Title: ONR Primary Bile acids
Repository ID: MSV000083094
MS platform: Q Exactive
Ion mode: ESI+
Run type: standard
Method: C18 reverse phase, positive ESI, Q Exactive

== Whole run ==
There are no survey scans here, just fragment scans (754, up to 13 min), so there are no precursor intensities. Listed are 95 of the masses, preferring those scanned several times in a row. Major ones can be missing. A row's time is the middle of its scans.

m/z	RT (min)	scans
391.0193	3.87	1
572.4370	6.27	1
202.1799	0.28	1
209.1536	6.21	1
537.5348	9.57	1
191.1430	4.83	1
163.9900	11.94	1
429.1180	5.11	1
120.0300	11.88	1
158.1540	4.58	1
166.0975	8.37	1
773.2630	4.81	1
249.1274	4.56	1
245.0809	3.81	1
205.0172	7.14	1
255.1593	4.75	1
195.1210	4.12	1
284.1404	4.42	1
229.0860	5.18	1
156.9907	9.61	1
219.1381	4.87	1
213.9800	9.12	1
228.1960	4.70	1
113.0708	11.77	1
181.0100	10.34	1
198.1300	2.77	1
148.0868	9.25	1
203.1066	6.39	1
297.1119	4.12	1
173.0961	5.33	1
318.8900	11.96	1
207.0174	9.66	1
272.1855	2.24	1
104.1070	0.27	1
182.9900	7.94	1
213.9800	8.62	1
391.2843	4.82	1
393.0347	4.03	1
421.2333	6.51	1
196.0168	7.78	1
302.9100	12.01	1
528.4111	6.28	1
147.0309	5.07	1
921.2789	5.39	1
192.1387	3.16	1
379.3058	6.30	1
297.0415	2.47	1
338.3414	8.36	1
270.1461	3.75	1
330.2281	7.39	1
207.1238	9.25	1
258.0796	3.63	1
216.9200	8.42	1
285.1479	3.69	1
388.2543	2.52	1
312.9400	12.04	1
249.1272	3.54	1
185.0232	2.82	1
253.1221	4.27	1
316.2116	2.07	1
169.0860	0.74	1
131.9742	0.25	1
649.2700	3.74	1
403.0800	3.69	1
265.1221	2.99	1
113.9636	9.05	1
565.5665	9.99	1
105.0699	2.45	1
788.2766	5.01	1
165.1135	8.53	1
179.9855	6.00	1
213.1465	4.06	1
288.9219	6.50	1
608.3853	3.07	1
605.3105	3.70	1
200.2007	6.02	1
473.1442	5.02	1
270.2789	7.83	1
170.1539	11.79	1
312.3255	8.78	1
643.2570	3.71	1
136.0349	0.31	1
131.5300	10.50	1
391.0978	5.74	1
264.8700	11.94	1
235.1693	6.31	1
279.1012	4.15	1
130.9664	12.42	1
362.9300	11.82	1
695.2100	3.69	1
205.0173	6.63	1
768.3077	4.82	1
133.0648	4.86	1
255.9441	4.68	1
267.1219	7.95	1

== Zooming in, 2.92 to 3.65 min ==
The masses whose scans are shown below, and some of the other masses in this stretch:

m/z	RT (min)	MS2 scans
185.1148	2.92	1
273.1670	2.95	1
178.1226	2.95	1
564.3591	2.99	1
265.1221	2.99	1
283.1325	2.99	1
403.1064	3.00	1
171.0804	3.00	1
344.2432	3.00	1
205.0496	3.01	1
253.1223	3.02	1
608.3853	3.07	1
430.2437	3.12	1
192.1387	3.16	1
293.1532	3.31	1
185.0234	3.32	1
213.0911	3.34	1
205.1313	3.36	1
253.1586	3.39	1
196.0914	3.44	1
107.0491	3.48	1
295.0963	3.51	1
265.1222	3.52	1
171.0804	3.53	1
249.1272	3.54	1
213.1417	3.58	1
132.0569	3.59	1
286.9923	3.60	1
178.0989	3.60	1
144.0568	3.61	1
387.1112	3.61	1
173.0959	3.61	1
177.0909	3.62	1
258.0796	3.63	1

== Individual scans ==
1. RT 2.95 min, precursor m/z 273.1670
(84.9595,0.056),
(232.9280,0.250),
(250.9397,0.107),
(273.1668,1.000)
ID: Likely inorganic or metal-containing ion.

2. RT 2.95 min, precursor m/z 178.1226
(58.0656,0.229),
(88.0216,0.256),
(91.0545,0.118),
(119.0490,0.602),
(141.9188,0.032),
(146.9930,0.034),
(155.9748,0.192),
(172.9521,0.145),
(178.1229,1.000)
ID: Ion formula C11H16NO+; adduct and structure open.
Annotated peaks:
178.1229 precursor
119.0490 C8H7O+ (loss of C3H9N)
91.0545 C7H7+ (loss of C4H9NO)
58.0656 C3H8N+
Structure candidates for C11H16NO [M]+, most likely first:
trimethyl(phenacyl)azanium, C[N+](C)(C)CC(=O)c1ccccc1, p=0.23
(3-formylphenyl)methyl-trimethylazanium, C[N+](C)(C)Cc1cccc(C=O)c1, p=0.18
(2-formylphenyl)methyl-trimethylazanium, C[N+](C)(C)Cc1ccccc1C=O, p=0.17
(4-formylphenyl)methyl-trimethylazanium, C[N+](C)(C)Cc1ccc(C=O)cc1, p=0.04
something else, p=0.38

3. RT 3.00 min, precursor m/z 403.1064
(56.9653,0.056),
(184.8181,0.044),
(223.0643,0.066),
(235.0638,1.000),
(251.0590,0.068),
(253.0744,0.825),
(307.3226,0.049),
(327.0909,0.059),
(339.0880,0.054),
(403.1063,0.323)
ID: Candidate ion formulas, none certain: C18H19N4O5S+, score 0.60. The first would be C18H18N4O5S as [M+H]+. Under C18H19N4O5S+: peaks explained: 327.0909 C16H15N4O2S+, 253.0744 C10H13N4O2S+, 251.0590 C10H11N4O2S+.

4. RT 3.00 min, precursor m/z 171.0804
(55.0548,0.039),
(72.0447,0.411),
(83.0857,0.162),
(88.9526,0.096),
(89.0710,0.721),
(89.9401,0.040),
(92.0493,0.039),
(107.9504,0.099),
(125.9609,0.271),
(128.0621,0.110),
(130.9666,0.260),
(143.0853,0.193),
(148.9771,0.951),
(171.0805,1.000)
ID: Ion formula probably C12H11O+.

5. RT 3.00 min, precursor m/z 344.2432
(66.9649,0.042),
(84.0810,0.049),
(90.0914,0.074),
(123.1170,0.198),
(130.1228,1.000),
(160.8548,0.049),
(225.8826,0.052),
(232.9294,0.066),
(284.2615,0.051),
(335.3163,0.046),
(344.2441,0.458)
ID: C18H34NO5+; most likely C18H33NO5 as [M+H]+. No structure assigned.
Annotated peaks:
344.2441 precursor
130.1228 C7H16NO+
123.1170 C9H15+
90.0914 C4H12NO+
84.0810 C5H10N+

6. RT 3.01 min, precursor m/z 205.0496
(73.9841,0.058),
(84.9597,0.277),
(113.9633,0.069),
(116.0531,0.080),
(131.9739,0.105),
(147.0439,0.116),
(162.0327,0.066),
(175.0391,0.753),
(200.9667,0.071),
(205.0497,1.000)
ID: Ion formula probably C11H9O4+.
Annotated peaks:
205.0497 precursor
175.0391 C10H7O3+ (loss of CH2O)
147.0439 C9H7O2+ (loss of C2H2O2)
Structure candidates for C11H8O4 [M+H]+, most likely first:
7-methyl-[1,3]dioxolo[4,5-g]chromen-8-one, Cc1coc2cc3c(cc2c1=O)OCO3, p=0.25
something else, p=0.75

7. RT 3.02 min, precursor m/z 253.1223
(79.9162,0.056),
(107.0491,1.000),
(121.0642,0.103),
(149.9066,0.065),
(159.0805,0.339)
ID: C17H17O2+; most likely C17H16O2 as [M+H]+. No structure assigned.
Annotated peaks:
159.0805 C11H11O+ (loss of C6H6O)
121.0642 C8H9O+
107.0491 C7H7O+
Structure candidates for C17H16O2 [M+H]+, most likely first:
3-[5-(3-hydroxyphenyl)penta-1,4-dienyl]phenol, Oc1cccc(C=CCC=Cc2cccc(O)c2)c1, p=0.07
4-[4-(4-hydroxyphenyl)penta-1,3-dienyl]phenol, CC(=CC=Cc1ccc(O)cc1)c1ccc(O)cc1, p=0.04
something else, p=0.89

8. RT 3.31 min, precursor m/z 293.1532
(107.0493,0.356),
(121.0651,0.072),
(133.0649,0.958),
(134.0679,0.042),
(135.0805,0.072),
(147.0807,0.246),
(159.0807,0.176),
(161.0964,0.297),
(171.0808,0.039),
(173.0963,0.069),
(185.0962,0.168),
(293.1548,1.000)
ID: Ion formula C20H21O2+; adduct and structure open.
Annotated peaks:
293.1548 precursor
185.0962 C13H13O+
173.0963 C12H13O+
171.0808 C12H11O+
161.0964 C11H13O+
159.0807 C11H11O+
147.0807 C10H11O+
135.0805 C9H11O+
133.0649 C9H9O+
121.0651 C8H9O+
107.0493 C7H7O+

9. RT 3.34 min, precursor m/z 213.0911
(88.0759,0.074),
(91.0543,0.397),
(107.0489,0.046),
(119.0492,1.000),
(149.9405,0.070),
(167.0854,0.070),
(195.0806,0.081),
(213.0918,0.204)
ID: Ion formula C14H13O2+; adduct and structure open. Class: Stilbenes.
Annotated peaks:
213.0918 precursor
195.0806 C14H11O+ (loss of H2O)
167.0854 C13H11+ (loss of CH2O2)
119.0492 C8H7O+ (loss of C6H6O)
107.0489 C7H7O+
91.0543 C7H7+

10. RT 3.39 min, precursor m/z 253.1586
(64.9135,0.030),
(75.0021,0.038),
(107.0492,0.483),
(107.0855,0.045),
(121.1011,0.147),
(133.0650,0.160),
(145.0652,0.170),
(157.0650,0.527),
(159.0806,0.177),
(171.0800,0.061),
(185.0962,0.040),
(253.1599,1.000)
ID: Ion formula C18H21O+; adduct and structure open. Class: Steroids and steroid derivatives.
Annotated peaks:
253.1599 precursor
185.0962 C13H13O+ (loss of C5H8)
171.0800 C12H11O+ (loss of C6H10)
159.0806 C11H11O+ (loss of C7H10)
157.0650 C11H9O+ (loss of C7H12)
145.0652 C10H9O+
133.0650 C9H9O+
121.1011 C9H13+
107.0855 C8H11+
107.0492 C7H7O+

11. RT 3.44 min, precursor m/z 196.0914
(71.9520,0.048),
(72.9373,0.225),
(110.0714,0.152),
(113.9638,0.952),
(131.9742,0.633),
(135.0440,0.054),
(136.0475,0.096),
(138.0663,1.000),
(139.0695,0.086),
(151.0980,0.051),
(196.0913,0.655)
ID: Likely iron adduct ion: FeC10H20+.

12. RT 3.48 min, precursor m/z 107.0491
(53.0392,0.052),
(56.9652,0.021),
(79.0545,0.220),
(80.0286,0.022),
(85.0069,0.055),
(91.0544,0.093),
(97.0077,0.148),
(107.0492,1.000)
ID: Ion formula C7H7O+; adduct and structure open.

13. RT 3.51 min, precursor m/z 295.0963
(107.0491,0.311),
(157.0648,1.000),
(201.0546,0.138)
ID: Ion formula C18H15O4+; adduct and structure open.
Annotated peaks:
201.0546 C12H9O3+ (loss of C6H6O)
157.0648 C11H9O+
107.0491 C7H7O+

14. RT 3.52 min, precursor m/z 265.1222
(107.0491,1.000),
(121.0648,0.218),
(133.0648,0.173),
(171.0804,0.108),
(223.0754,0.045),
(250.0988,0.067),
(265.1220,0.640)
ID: Ion formula C18H17O2+; adduct and structure open.
Annotated peaks:
265.1220 precursor
223.0754 C15H11O2+ (loss of C3H6)
171.0804 C12H11O+ (loss of C6H6O)
133.0648 C9H9O+
121.0648 C8H9O+
107.0491 C7H7O+
Structure candidates, most likely first:
5,6,11,12-tetrahydrochrysene-2,8-diol, Oc1ccc2c(c1)CCC1=C2CCc2cc(O)ccc21 as [M+H]+, p=0.06
3'-methyl-2,2'-spirobi[1,3-dihydroindene]-1',5,5'-triol, CC1c2cc(O)ccc2C(O)C12Cc1ccc(O)cc1C2 as [M+H-H2O]+, p=0.04
something else, p=0.90

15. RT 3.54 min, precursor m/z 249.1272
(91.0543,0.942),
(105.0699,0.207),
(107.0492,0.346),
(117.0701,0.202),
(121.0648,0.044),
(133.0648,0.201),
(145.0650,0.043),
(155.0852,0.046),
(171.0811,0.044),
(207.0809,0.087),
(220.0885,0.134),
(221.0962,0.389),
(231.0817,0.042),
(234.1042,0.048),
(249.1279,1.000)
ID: Ion formula C18H17O+; adduct and structure open.
Annotated peaks:
249.1279 precursor
221.0962 C16H13O+ (loss of C2H4)
220.0885 C16H12O+•
207.0809 C15H11O+ (loss of C3H6)
171.0811 C12H11O+ (loss of C6H6)
155.0852 C12H11+ (loss of C6H6O)
145.0650 C10H9O+
133.0648 C9H9O+
121.0648 C8H9O+
117.0701 C9H9+
107.0492 C7H7O+
105.0699 C8H9+
91.0543 C7H7+

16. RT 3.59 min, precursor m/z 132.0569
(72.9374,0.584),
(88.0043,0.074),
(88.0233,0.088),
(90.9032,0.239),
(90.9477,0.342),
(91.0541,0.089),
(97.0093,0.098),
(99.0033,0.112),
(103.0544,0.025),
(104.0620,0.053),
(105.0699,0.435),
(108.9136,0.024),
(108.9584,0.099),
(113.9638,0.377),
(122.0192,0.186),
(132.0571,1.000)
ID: Small ions: 91.0541 C7H7+. Commonly read as 91.0541 (benzyl or tropylium), though other structures fit.

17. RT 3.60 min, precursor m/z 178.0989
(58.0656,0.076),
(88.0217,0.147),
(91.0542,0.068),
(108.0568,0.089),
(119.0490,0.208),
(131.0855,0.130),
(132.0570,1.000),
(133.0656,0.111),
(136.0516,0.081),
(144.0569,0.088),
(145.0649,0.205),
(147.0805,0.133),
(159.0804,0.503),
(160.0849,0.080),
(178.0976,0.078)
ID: Candidate ion formulas, none certain: C7H17NO2P+, score 0.86. Losses from the precursor: C2H6O to 132.0570. Small ions: 91.0542 C7H7+, 58.0656 C3H8N+.

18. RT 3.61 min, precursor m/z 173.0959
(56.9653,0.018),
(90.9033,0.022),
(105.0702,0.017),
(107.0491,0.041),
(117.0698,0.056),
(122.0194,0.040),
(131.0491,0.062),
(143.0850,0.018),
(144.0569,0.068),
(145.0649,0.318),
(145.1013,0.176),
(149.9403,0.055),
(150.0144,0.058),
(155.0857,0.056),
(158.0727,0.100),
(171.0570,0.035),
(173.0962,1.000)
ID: Ion formula C12H13O+; adduct and structure open.
Annotated peaks:
173.0962 precursor
158.0727 C11H10O+•
155.0857 C12H11+ (loss of H2O)
145.1013 C11H13+ (loss of CO)
145.0649 C10H9O+ (loss of C2H4)
144.0569 C10H8O+•
143.0850 C11H11+ (loss of CH2O)
131.0491 C9H7O+ (loss of C3H6)
117.0698 C9H9+ (loss of C3H4O)
107.0491 C7H7O+ (loss of C5H6)
105.0702 C8H9+ (loss of C4H4O)

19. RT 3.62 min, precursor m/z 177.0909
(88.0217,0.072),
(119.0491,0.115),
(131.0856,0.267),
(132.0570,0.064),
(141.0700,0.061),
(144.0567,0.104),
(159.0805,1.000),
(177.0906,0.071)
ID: C11H13O2+; most likely C11H12O2 as [M+H]+. No structure assigned.
Annotated peaks:
177.0906 precursor
159.0805 C11H11O+ (loss of H2O)
144.0567 C10H8O+•
141.0700 C11H9+ (loss of 2 H2O)
131.0856 C10H11+ (loss of CH2O2)
119.0491 C8H7O+ (loss of C3H6O)

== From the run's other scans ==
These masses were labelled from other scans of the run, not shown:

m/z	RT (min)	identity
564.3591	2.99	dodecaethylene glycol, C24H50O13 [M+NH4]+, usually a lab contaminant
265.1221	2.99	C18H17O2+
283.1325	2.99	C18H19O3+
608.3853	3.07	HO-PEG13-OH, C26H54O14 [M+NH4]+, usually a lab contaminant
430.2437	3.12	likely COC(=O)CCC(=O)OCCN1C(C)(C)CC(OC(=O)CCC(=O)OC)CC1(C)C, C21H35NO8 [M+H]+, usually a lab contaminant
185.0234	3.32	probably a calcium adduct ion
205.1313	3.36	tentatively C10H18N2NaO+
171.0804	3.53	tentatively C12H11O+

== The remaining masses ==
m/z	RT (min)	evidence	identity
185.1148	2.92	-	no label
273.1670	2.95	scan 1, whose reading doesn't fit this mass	no label
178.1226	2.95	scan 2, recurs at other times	C11H16NO+ (perhaps background, or a peak's tail)
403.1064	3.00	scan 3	no label
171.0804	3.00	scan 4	tentatively C12H11O+
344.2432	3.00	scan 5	probably C18H33NO5 [M+H]+
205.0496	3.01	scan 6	tentatively C11H9O4+
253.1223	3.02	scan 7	probably C17H16O2 [M+H]+
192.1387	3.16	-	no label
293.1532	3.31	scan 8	C20H21O2+
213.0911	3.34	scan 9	C14H13O2+
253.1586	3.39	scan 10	C18H21O+
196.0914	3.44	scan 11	probably an iron adduct ion
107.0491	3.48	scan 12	probably C7H7O+
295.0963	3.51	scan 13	C18H15O4+
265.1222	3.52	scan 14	C18H17O2+
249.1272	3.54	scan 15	C18H17O+
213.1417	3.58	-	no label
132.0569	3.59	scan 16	no label
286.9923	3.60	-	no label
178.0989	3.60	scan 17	no label
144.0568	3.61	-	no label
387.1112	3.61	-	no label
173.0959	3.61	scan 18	C12H13O+
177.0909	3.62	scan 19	probably C11H12O2 [M+H]+
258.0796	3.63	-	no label